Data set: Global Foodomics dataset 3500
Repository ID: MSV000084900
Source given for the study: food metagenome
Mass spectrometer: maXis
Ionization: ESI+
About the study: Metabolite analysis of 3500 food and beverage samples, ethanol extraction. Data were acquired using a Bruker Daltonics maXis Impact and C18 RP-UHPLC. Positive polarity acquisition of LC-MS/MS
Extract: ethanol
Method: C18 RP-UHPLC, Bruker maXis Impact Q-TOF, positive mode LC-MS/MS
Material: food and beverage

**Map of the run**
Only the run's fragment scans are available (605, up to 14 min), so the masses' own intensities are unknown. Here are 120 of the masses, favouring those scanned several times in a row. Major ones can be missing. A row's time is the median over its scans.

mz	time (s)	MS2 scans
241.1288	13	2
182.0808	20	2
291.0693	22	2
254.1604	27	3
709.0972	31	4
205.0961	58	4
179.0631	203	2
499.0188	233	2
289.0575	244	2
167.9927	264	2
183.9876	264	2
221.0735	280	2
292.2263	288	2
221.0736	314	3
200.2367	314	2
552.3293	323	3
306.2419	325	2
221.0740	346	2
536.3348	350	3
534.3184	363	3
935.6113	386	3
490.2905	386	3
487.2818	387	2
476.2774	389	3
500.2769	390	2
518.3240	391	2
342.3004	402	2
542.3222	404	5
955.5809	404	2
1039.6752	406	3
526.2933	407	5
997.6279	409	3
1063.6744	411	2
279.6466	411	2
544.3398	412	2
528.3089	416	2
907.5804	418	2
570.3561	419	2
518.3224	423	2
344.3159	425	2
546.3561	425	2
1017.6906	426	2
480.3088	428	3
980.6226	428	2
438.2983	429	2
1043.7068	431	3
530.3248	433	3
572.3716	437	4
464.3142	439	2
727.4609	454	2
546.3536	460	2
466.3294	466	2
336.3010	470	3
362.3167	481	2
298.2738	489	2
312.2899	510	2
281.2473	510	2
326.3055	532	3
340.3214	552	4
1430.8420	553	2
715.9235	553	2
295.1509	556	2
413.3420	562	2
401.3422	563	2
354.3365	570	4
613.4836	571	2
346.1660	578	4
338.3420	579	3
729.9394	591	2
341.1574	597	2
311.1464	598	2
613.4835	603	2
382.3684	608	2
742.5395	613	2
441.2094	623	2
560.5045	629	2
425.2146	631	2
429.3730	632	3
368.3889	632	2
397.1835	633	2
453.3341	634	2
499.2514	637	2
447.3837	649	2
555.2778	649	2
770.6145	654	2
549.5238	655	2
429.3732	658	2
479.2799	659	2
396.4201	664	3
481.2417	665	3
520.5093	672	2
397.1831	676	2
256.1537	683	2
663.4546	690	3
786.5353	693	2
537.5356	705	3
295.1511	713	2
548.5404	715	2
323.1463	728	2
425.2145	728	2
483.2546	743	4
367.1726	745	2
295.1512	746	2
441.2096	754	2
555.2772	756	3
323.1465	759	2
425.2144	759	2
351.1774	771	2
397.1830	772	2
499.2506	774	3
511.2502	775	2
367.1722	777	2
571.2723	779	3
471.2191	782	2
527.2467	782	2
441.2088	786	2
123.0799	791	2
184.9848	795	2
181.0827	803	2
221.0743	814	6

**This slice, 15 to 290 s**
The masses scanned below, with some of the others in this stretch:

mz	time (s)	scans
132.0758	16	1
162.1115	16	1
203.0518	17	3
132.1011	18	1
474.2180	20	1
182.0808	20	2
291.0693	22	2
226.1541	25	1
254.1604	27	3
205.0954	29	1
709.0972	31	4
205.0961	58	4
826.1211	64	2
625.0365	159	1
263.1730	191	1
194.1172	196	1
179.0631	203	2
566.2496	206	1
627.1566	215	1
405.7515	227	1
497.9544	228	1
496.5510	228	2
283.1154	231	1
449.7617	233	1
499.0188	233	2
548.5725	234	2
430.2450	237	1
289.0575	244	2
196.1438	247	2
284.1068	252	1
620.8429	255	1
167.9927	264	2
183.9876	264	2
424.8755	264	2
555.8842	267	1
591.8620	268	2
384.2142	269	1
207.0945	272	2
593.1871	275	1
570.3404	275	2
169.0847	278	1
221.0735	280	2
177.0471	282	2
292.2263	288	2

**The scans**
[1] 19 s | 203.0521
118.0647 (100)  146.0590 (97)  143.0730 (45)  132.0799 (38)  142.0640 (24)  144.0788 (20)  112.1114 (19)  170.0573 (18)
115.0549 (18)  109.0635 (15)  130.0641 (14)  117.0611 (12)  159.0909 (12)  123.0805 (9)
Tentative composition C6H12NaO6+. A better scan would help confirm this. Some main peaks are unassigned, so the spectrum may be mixed.

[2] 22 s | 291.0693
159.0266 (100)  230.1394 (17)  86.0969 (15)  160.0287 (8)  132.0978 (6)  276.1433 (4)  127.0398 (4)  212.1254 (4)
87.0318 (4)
Likely Inosine, O=c1nc[nH]c2c1ncn2C1OC(CO)C(O)C1O (C10H12N4O5, [M+Na]+). Class: Purine nucleosides. This ion alone may not settle the call.
Peak formulas, by exact mass: 159.0266: C5H4N4NaO+

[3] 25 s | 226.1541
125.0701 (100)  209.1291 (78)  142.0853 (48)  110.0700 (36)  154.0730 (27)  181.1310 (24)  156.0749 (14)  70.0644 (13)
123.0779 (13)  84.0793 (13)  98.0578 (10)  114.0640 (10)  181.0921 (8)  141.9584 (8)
Tentative composition C11H20N3O2+. This spectrum alone may not be enough to confirm it.
Peak formulas, by exact mass: 70.0644: C4H8N+ | 110.0700: C5H8N3+ | 123.0779: C6H9N3+• | 125.0701: C6H9N2O+ | 142.0853: C7H12NO2+ (C4H8N2 lost) | 154.0730: C7H10N2O2+•

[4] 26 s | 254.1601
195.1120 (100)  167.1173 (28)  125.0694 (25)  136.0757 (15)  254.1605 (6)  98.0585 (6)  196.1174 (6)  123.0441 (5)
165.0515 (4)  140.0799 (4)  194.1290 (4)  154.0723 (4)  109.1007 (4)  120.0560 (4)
Tentatively Verpacamide A, NC(N)=NCCCC1NC(=O)C2CCCN2C1=O or a related isomer (C11H19N5O2, [M+H]+). Class: Carboxylic acids and derivatives.
Peak formulas, by exact mass: 136.0757: C8H10NO+ | 167.1173: C9H15N2O+ (C2H5N3O lost) | 195.1120: C10H15N2O2+ (CH5N3 lost) | 254.1605: precursor

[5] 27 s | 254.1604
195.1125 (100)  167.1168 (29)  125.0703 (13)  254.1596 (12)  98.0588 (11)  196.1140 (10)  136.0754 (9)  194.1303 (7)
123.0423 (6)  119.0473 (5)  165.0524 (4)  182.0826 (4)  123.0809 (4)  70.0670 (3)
Tentatively Verpacamide A, NC(N)=NCCCC1NC(=O)C2CCCN2C1=O or a related isomer (C11H19N5O2, [M+H]+). Class: Carboxylic acids and derivatives.
Peak formulas, by exact mass: 98.0588: C5H8NO+ | 125.0703: C6H9N2O+ | 136.0754: C8H10NO+ | 167.1168: C9H15N2O+ (C2H5N3O lost) | 195.1125: C10H15N2O2+ (CH5N3 lost) | 254.1596: precursor

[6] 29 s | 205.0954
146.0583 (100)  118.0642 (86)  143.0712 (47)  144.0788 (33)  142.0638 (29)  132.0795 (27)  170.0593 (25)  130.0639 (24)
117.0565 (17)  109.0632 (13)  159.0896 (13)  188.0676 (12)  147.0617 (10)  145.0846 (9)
Mass differences fit NH3 to 188.0676, CH2O2 to 159.0896, C2H5NO2 to 130.0639. Small ions: 132.0795 C9H10N+, 130.0639 C9H8N+, 118.0642 C8H8N+. Commonly read as 130.0639 (indole methylene), though other structures fit. No confident formula. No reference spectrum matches.

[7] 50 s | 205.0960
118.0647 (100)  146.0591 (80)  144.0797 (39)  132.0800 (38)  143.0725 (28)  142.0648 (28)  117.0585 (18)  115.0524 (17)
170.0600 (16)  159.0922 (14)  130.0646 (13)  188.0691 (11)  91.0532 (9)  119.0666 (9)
Likely Tryptophan, NC(Cc1c[nH]c2ccccc12)C(=O)O (C11H12N2O2, [M+H]+). Class: Indoles and derivatives.
Structure candidates for C11H12N2O2 [M+H]+, most likely first: Tryptophan, NC(Cc1c[nH]c2ccccc12)C(=O)O 0.72 | none of these 0.28
Peak formulas, by exact mass: 91.0532: C7H7+ | 118.0647: C8H8N+ (*c1c[nH]c2ccccc12) | 130.0646: C9H8N+ indolylmethyl (quinolinium) | 132.0800: C9H10N+ (*Cc1c[nH]c2ccccc12) | 142.0648: C10H8N+ (CH5NO2 lost) | 143.0725: C10H9N+• | 144.0797: C10H10N+ (CH3NO2 lost) | 146.0591: C9H8NO+ (C2H5NO lost) | 170.0600: C11H8NO+ (H2O + NH3 lost) | 188.0691: C11H10NO2+ (NH3 lost)

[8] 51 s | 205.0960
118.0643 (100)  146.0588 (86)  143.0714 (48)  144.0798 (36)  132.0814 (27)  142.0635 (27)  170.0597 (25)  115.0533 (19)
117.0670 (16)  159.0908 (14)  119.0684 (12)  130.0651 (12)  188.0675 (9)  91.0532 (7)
Likely Tryptophan, NC(Cc1c[nH]c2ccccc12)C(=O)O (C11H12N2O2, [M+H]+). Class: Indoles and derivatives.
Structure candidates for C11H12N2O2 [M+H]+, most likely first: Tryptophan, NC(Cc1c[nH]c2ccccc12)C(=O)O 0.71 | none of these 0.29
Peak formulas, by exact mass: 91.0532: C7H7+ | 115.0533: C9H7+ (C2H6N2O2 lost) | 118.0643: C8H8N+ (*c1c[nH]c2ccccc12) | 130.0651: C9H8N+ indolylmethyl (quinolinium) | 143.0714: C10H9N+• | 144.0798: C10H10N+ (CH3NO2 lost) | 146.0588: C9H8NO+ (C2H5NO lost) | 159.0908: C10H11N2+ tryptophan immonium | 170.0597: C11H8NO+ (H2O + NH3 lost)

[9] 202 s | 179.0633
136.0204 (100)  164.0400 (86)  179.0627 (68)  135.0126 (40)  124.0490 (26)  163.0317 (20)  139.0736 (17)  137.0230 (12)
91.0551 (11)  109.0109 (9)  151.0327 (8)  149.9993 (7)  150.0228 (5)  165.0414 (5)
[M+H]+ of C9H10N2S; best candidate, uncertain: N,N-dimethyl-1,3-benzothiazol-2-amine, CN(C)c1nc2ccccc2s1.
Structure candidates for C9H10N2S [M+H]+, most likely first: N,N-dimethyl-1,3-benzothiazol-2-amine, CN(C)c1nc2ccccc2s1 0.66 | none of these 0.34
Peak formulas, by exact mass: 109.0109: C6H5S+ (C3H6N2 lost) | 135.0126: C7H5NS+• | 136.0204: C7H6NS+ (C2H5N lost) | 151.0327: C7H7N2S+ (C2H4 lost) | 163.0317: C8H7N2S+ (CH4 lost) | 164.0400: C8H8N2S+• | 179.0627: precursor

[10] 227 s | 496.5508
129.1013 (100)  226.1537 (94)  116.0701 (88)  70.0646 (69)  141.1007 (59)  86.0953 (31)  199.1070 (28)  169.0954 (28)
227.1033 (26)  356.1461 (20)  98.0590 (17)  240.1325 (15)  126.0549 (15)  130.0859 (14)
Small ions: 130.0859 C6H12NO2+, 126.0549 C6H8NO2+, 116.0701 C5H10NO2+, 86.0953 C5H12N+, 70.0646 C4H8N+. Commonly read as 86.0953 (leucine or isoleucine immonium), 70.0646 (proline immonium), though other structures fit. No confident formula. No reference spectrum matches.

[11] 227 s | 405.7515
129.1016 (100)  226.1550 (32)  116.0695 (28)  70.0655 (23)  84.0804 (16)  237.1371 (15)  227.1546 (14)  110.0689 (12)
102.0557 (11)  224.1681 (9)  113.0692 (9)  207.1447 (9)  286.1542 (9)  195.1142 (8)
Small ions: 129.1016 C6H13N2O+, 116.0695 C5H10NO2+, 84.0804 C5H10N+, 70.0655 C4H8N+. Commonly read as 84.0804 (lysine or pipecolate immonium), 70.0655 (proline immonium), though other structures fit. No confident formula. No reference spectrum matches.

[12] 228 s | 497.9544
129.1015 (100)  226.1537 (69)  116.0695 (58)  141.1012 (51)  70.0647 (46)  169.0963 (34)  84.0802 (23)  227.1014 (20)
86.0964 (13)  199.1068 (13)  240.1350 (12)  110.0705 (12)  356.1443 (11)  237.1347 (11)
Small ions: 116.0695 C5H10NO2+, 110.0705 C5H8N3+, 86.0964 C5H12N+, 84.0802 C5H10N+, 70.0647 C4H8N+. Commonly read as 84.0802 (lysine or pipecolate immonium), 70.0647 (proline immonium), though other structures fit. No confident formula. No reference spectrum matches.

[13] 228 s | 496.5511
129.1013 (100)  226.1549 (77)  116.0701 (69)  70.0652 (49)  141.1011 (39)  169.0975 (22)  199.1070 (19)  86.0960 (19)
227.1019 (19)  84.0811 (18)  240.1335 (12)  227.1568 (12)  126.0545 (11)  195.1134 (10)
Small ions: 126.0545 C6H8NO2+, 116.0701 C5H10NO2+, 86.0960 C5H12N+, 84.0811 C5H10N+, 70.0652 C4H8N+. Commonly read as 86.0960 (leucine or isoleucine immonium), 84.0811 (lysine or pipecolate immonium), 70.0652 (proline immonium), though other structures fit. No confident formula. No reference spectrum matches.

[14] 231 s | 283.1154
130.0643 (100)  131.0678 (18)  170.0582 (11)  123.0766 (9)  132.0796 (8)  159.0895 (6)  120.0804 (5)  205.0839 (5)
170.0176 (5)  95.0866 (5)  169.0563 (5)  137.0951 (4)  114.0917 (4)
Small ions: 132.0796 C9H10N+, 130.0643 C9H8N+, 120.0804 C8H10N+. Commonly read as 130.0643 (indole methylene), though other structures fit. No confident formula. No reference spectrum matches.

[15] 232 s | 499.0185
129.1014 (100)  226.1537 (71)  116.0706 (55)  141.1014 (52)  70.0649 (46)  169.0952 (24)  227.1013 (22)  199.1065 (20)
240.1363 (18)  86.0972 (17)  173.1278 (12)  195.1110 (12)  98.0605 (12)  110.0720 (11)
Small ions: 173.1278 C8H17N2O2+, 116.0706 C5H10NO2+, 70.0649 C4H8N+. Commonly read as 70.0649 (proline immonium), though other structures fit. No confident formula. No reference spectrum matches.

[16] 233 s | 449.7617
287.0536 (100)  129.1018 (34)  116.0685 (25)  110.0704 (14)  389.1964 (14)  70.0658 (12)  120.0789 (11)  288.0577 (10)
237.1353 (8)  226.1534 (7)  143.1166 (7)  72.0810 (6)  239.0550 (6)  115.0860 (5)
Small ions: 129.1018 C6H13N2O+, 115.0860 C5H11N2O+, 110.0704 C5H8N3+, 72.0810 C4H10N+. No confident formula. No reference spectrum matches.

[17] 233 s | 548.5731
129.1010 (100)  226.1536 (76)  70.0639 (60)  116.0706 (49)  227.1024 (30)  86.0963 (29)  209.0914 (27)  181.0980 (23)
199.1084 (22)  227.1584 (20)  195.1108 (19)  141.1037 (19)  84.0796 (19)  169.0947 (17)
Small ions: 116.0706 C5H10NO2+, 86.0963 C5H12N+. Commonly read as 86.0963 (leucine or isoleucine immonium), though other structures fit. No confident formula. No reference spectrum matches.

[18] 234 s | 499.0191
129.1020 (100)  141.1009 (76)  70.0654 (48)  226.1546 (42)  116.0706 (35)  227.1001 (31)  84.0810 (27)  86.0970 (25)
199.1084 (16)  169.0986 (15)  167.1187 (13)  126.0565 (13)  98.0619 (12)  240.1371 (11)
Small ions: 129.1020 C6H13N2O+, 116.0706 C5H10NO2+, 84.0810 C5H10N+, 70.0654 C4H8N+. Commonly read as 84.0810 (lysine or pipecolate immonium), 70.0654 (proline immonium), though other structures fit. No confident formula. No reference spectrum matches.

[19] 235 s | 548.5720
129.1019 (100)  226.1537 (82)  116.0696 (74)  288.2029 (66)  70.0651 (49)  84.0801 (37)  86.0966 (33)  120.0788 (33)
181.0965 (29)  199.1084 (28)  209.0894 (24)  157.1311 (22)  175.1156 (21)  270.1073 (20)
Small ions: 129.1019 C6H13N2O+, 116.0696 C5H10NO2+, 86.0966 C5H12N+, 84.0801 C5H10N+, 70.0651 C4H8N+. Commonly read as 86.0966 (leucine or isoleucine immonium), 84.0801 (lysine or pipecolate immonium), 70.0651 (proline immonium), though other structures fit. No confident formula. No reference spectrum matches.

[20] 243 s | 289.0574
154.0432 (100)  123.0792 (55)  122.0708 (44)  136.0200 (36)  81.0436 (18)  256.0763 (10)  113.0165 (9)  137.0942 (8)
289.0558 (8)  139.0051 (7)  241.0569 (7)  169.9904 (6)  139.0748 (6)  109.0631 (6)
Likely Cc1ncc(CSc2nc3ccccc3s2)c(N)n1 (C13H12N4S2, [M+H]+).
Structure candidates for C13H12N4S2 [M+H]+, most likely first: Cc1ncc(CSc2nc3ccccc3s2)c(N)n1 0.73 | none of these 0.27
Peak formulas, by exact mass: 81.0436: C4H5N2+ | 113.0165: C4H5N2S+ | 122.0708: C6H8N3+ (*Cc1cnc(C)nc1N) | 123.0792: C6H9N3+• | 136.0200: C7H6NS+ (*c1nc2ccccc2s1) | 154.0432: C6H8N3S+ (*SCc1cnc(C)nc1N) | 256.0763: C13H12N4S+• | 289.0558: precursor

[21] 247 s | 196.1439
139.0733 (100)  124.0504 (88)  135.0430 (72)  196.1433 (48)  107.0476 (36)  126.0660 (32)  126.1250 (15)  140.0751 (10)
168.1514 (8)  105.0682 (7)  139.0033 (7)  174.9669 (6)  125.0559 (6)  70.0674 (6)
Tentative composition C10H18N3O+. This spectrum alone may not be enough to confirm it.
Structure candidates for C10H17N3O [M+H]+, most likely first: CCCCCC=C1C(=O)NC(=N)N1C (in silico) 0.09 | 4-[[methyl(pentyl)amino]methylidene]-1H-imidazol-5-one, CCCCCN(C)C=C1N=CNC1=O 0.04 | none of these 0.87
Peak formulas, by exact mass: 107.0476: C5H5N3+• | 124.0504: C5H6N3O+ (C5H12 lost) | 126.0660: C5H8N3O+ (C5H10 lost) | 139.0733: C6H9N3O+• | 196.1433: precursor

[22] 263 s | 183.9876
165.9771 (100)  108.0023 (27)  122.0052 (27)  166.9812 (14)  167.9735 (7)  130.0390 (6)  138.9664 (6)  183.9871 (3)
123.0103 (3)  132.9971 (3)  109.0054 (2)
[M+H]+ of C7H5NOS2; best candidate, uncertain: 2-hydroxysulfanyl-1,3-benzothiazole, OSc1nc2ccccc2s1.
Structure candidates for C7H5NOS2 [M+H]+, most likely first: 2-hydroxysulfanyl-1,3-benzothiazole, OSc1nc2ccccc2s1 0.60 | none of these 0.40
Peak formulas, by exact mass: 108.0023: C6H4S+• | 122.0052: C6H4NS+ (CH2OS lost) | 165.9771: C7H4NS2+ (H2O lost) | 183.9871: precursor

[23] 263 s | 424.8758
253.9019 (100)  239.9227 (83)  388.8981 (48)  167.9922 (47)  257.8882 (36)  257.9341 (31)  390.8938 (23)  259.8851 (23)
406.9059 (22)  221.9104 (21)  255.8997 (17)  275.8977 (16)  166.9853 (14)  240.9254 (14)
Likely inorganic or metal-containing ion.

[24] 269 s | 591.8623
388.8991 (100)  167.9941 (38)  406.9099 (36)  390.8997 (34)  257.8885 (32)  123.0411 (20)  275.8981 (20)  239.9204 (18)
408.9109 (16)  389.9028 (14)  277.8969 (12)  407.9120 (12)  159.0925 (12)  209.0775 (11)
Likely inorganic or metal-containing ion.

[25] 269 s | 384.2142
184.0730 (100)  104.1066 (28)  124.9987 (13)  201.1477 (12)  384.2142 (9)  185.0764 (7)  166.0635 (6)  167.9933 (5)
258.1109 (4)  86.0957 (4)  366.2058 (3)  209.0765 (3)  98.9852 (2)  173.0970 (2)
Tentatively the lipid LPC 8:0 (C16H34NO7P, [M+H]+).
Peak formulas, by exact mass: 86.0957: C5H12N+ | 104.1066: C5H14NO+ | 124.9987: C2H6O4P+ | 166.0635: C12H8N+ | 184.0730: C5H15NO4P+ | 201.1477: C11H21O3+ | 384.2142: precursor

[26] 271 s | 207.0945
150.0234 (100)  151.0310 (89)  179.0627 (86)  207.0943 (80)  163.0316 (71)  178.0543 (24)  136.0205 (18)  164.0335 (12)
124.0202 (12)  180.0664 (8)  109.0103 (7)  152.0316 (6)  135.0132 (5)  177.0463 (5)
[M+H]+ of C11H14N2S; best candidate, uncertain: N,N-diethyl-1,3-benzothiazol-2-amine, CCN(CC)c1nc2ccccc2s1. Class: Benzothiazoles.
Structure candidates for C11H14N2S [M+H]+, most likely first: N,N-diethyl-1,3-benzothiazol-2-amine, CCN(CC)c1nc2ccccc2s1 0.66 | none of these 0.34
Peak formulas, by exact mass: 109.0103: C6H5S+ (C5H10N2 lost) | 124.0202: C6H6NS+ (C5H9N lost) | 136.0205: C7H6NS+ (C4H9N lost) | 150.0234: C7H6N2S+• | 151.0310: C7H7N2S+ (C4H8 lost) | 163.0316: C8H7N2S+ (C3H8 lost) | 178.0543: C9H10N2S+• | 179.0627: C9H11N2S+ (C2H4 lost) | 207.0943: precursor

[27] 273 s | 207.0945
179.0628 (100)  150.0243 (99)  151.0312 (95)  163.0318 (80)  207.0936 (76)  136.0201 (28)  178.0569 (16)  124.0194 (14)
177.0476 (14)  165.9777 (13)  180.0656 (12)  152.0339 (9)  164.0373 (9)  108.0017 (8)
[M+H]+ of C11H14N2S; best candidate, uncertain: N,N-diethyl-1,3-benzothiazol-2-amine, CCN(CC)c1nc2ccccc2s1. Class: Benzothiazoles.
Structure candidates for C11H14N2S [M+H]+, most likely first: N,N-diethyl-1,3-benzothiazol-2-amine, CCN(CC)c1nc2ccccc2s1 0.66 | none of these 0.34
Peak formulas, by exact mass: 136.0201: C7H6NS+ (C4H9N lost) | 150.0243: C7H6N2S+• | 151.0312: C7H7N2S+ (C4H8 lost) | 163.0318: C8H7N2S+ (C3H8 lost) | 177.0476: C9H9N2S+ (C2H6 lost) | 179.0628: C9H11N2S+ (C2H4 lost) | 207.0936: precursor

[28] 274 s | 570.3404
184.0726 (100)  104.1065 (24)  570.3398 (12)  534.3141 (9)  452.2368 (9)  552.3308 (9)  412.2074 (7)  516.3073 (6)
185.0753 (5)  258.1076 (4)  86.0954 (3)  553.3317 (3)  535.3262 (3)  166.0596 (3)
Tentatively the lipid LPC 18:1;O3 (C26H52NO10P, [M+H]+).
Peak formulas, by exact mass: 104.1065: C5H14NO+ | 184.0726: C5H15NO4P+ | 412.2074: C17H35NO8P+ | 452.2368: C20H39NO8P+ | 516.3073: C26H47NO7P+ (3 H2O lost) | 570.3398: precursor

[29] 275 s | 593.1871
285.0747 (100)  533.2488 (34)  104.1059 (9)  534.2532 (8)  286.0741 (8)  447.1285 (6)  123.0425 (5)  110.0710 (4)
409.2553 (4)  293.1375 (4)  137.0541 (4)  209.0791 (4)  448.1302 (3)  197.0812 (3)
Ion C28H33O14+, likely [M+H]+ of C28H32O14; structure open.
Structure candidates for C28H32O14 [M+H]+, most likely first: Acacetin-7-O-rutinoside, COc1ccc(-c2cc(=O)c3c(O)cc(OC4OC(COC5OC(C)C(O)C(O)C5O)C(O)C(O)C4O)cc3o2)cc1 0.08 | Fortunellin, COc1ccc(-c2cc(=O)c3c(O)cc(OC4OC(CO)C(O)C(O)C4OC4OC(C)C(O)C(O)C4O)cc3o2)cc1 0.04 | none of these 0.88
Peak formulas, by exact mass: 285.0747: C16H13O5+ | 293.1375: C16H21O5+ | 447.1285: C22H23O10+

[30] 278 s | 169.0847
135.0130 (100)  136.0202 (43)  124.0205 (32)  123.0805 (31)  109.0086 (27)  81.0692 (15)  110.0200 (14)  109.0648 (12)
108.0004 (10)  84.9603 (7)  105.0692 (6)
Small ions: 123.0805 C8H11O+, 109.0648 C7H9O+, 105.0692 C8H9+, 81.0692 C6H9+. No confident formula. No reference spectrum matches.

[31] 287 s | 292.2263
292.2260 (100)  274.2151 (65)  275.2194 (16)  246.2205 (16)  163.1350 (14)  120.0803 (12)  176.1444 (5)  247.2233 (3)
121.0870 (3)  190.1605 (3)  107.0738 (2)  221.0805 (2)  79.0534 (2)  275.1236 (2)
Ion C18H30NO2+, likely [M+H]+ of C18H29NO2; structure open.
Peak formulas, by exact mass: 120.0803: C8H10N+ | 163.1350: C11H17N+• | 246.2205: C17H28N+ (CH2O2 lost) | 274.2151: C18H28NO+ (H2O lost) | 292.2260: precursor

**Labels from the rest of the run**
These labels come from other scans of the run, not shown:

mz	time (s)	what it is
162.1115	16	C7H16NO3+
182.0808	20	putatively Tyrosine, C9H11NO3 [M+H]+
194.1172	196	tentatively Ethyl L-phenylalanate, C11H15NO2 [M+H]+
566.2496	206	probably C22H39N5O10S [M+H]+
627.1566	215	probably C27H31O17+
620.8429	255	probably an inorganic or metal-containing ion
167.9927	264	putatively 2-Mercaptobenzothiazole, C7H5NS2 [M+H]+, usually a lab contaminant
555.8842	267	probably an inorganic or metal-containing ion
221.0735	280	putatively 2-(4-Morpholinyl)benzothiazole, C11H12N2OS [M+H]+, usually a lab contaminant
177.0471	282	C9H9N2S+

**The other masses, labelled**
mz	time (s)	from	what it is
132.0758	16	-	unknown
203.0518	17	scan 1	tentatively C6H12NaO6+ (the spectrum may be mixed)
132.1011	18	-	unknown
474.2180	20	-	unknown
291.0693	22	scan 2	likely Inosine, C10H12N4O5 [M+Na]+
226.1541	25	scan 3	tentatively C11H20N3O2+
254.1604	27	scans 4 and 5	tentatively Verpacamide A or an isomer, C11H19N5O2 [M+H]+
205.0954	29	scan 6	unknown
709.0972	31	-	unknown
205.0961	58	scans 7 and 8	likely Tryptophan, C11H12N2O2 [M+H]+
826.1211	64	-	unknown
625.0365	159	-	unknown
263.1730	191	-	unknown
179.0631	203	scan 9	tentatively N,N-dimethyl-1,3-benzothiazol-2-amine, C9H10N2S [M+H]+, usually a lab contaminant
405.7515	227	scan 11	unknown
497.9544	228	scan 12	unknown
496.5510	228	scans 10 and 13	unknown
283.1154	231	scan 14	unknown
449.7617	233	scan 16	unknown
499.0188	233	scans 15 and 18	unknown
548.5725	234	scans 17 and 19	unknown
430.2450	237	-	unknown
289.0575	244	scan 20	likely Cc1ncc(CSc2nc3ccccc3s2)c(N)n1, C13H12N4S2 [M+H]+
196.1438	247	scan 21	tentatively C10H18N3O+
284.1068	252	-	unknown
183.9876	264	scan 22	tentatively 2-hydroxysulfanyl-1,3-benzothiazole, C7H5NOS2 [M+H]+, usually a lab contaminant
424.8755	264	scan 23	probably an inorganic or metal-containing ion
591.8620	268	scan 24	probably an inorganic or metal-containing ion
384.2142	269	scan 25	tentatively LPC 8:0, C16H34NO7P [M+H]+
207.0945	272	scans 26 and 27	tentatively N,N-diethyl-1,3-benzothiazol-2-amine, C11H14N2S [M+H]+, usually a lab contaminant
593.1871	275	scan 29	probably C28H32O14 [M+H]+
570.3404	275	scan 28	tentatively LPC 18:1;O3, C26H52NO10P [M+H]+
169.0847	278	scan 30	unknown
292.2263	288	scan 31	probably C18H29NO2 [M+H]+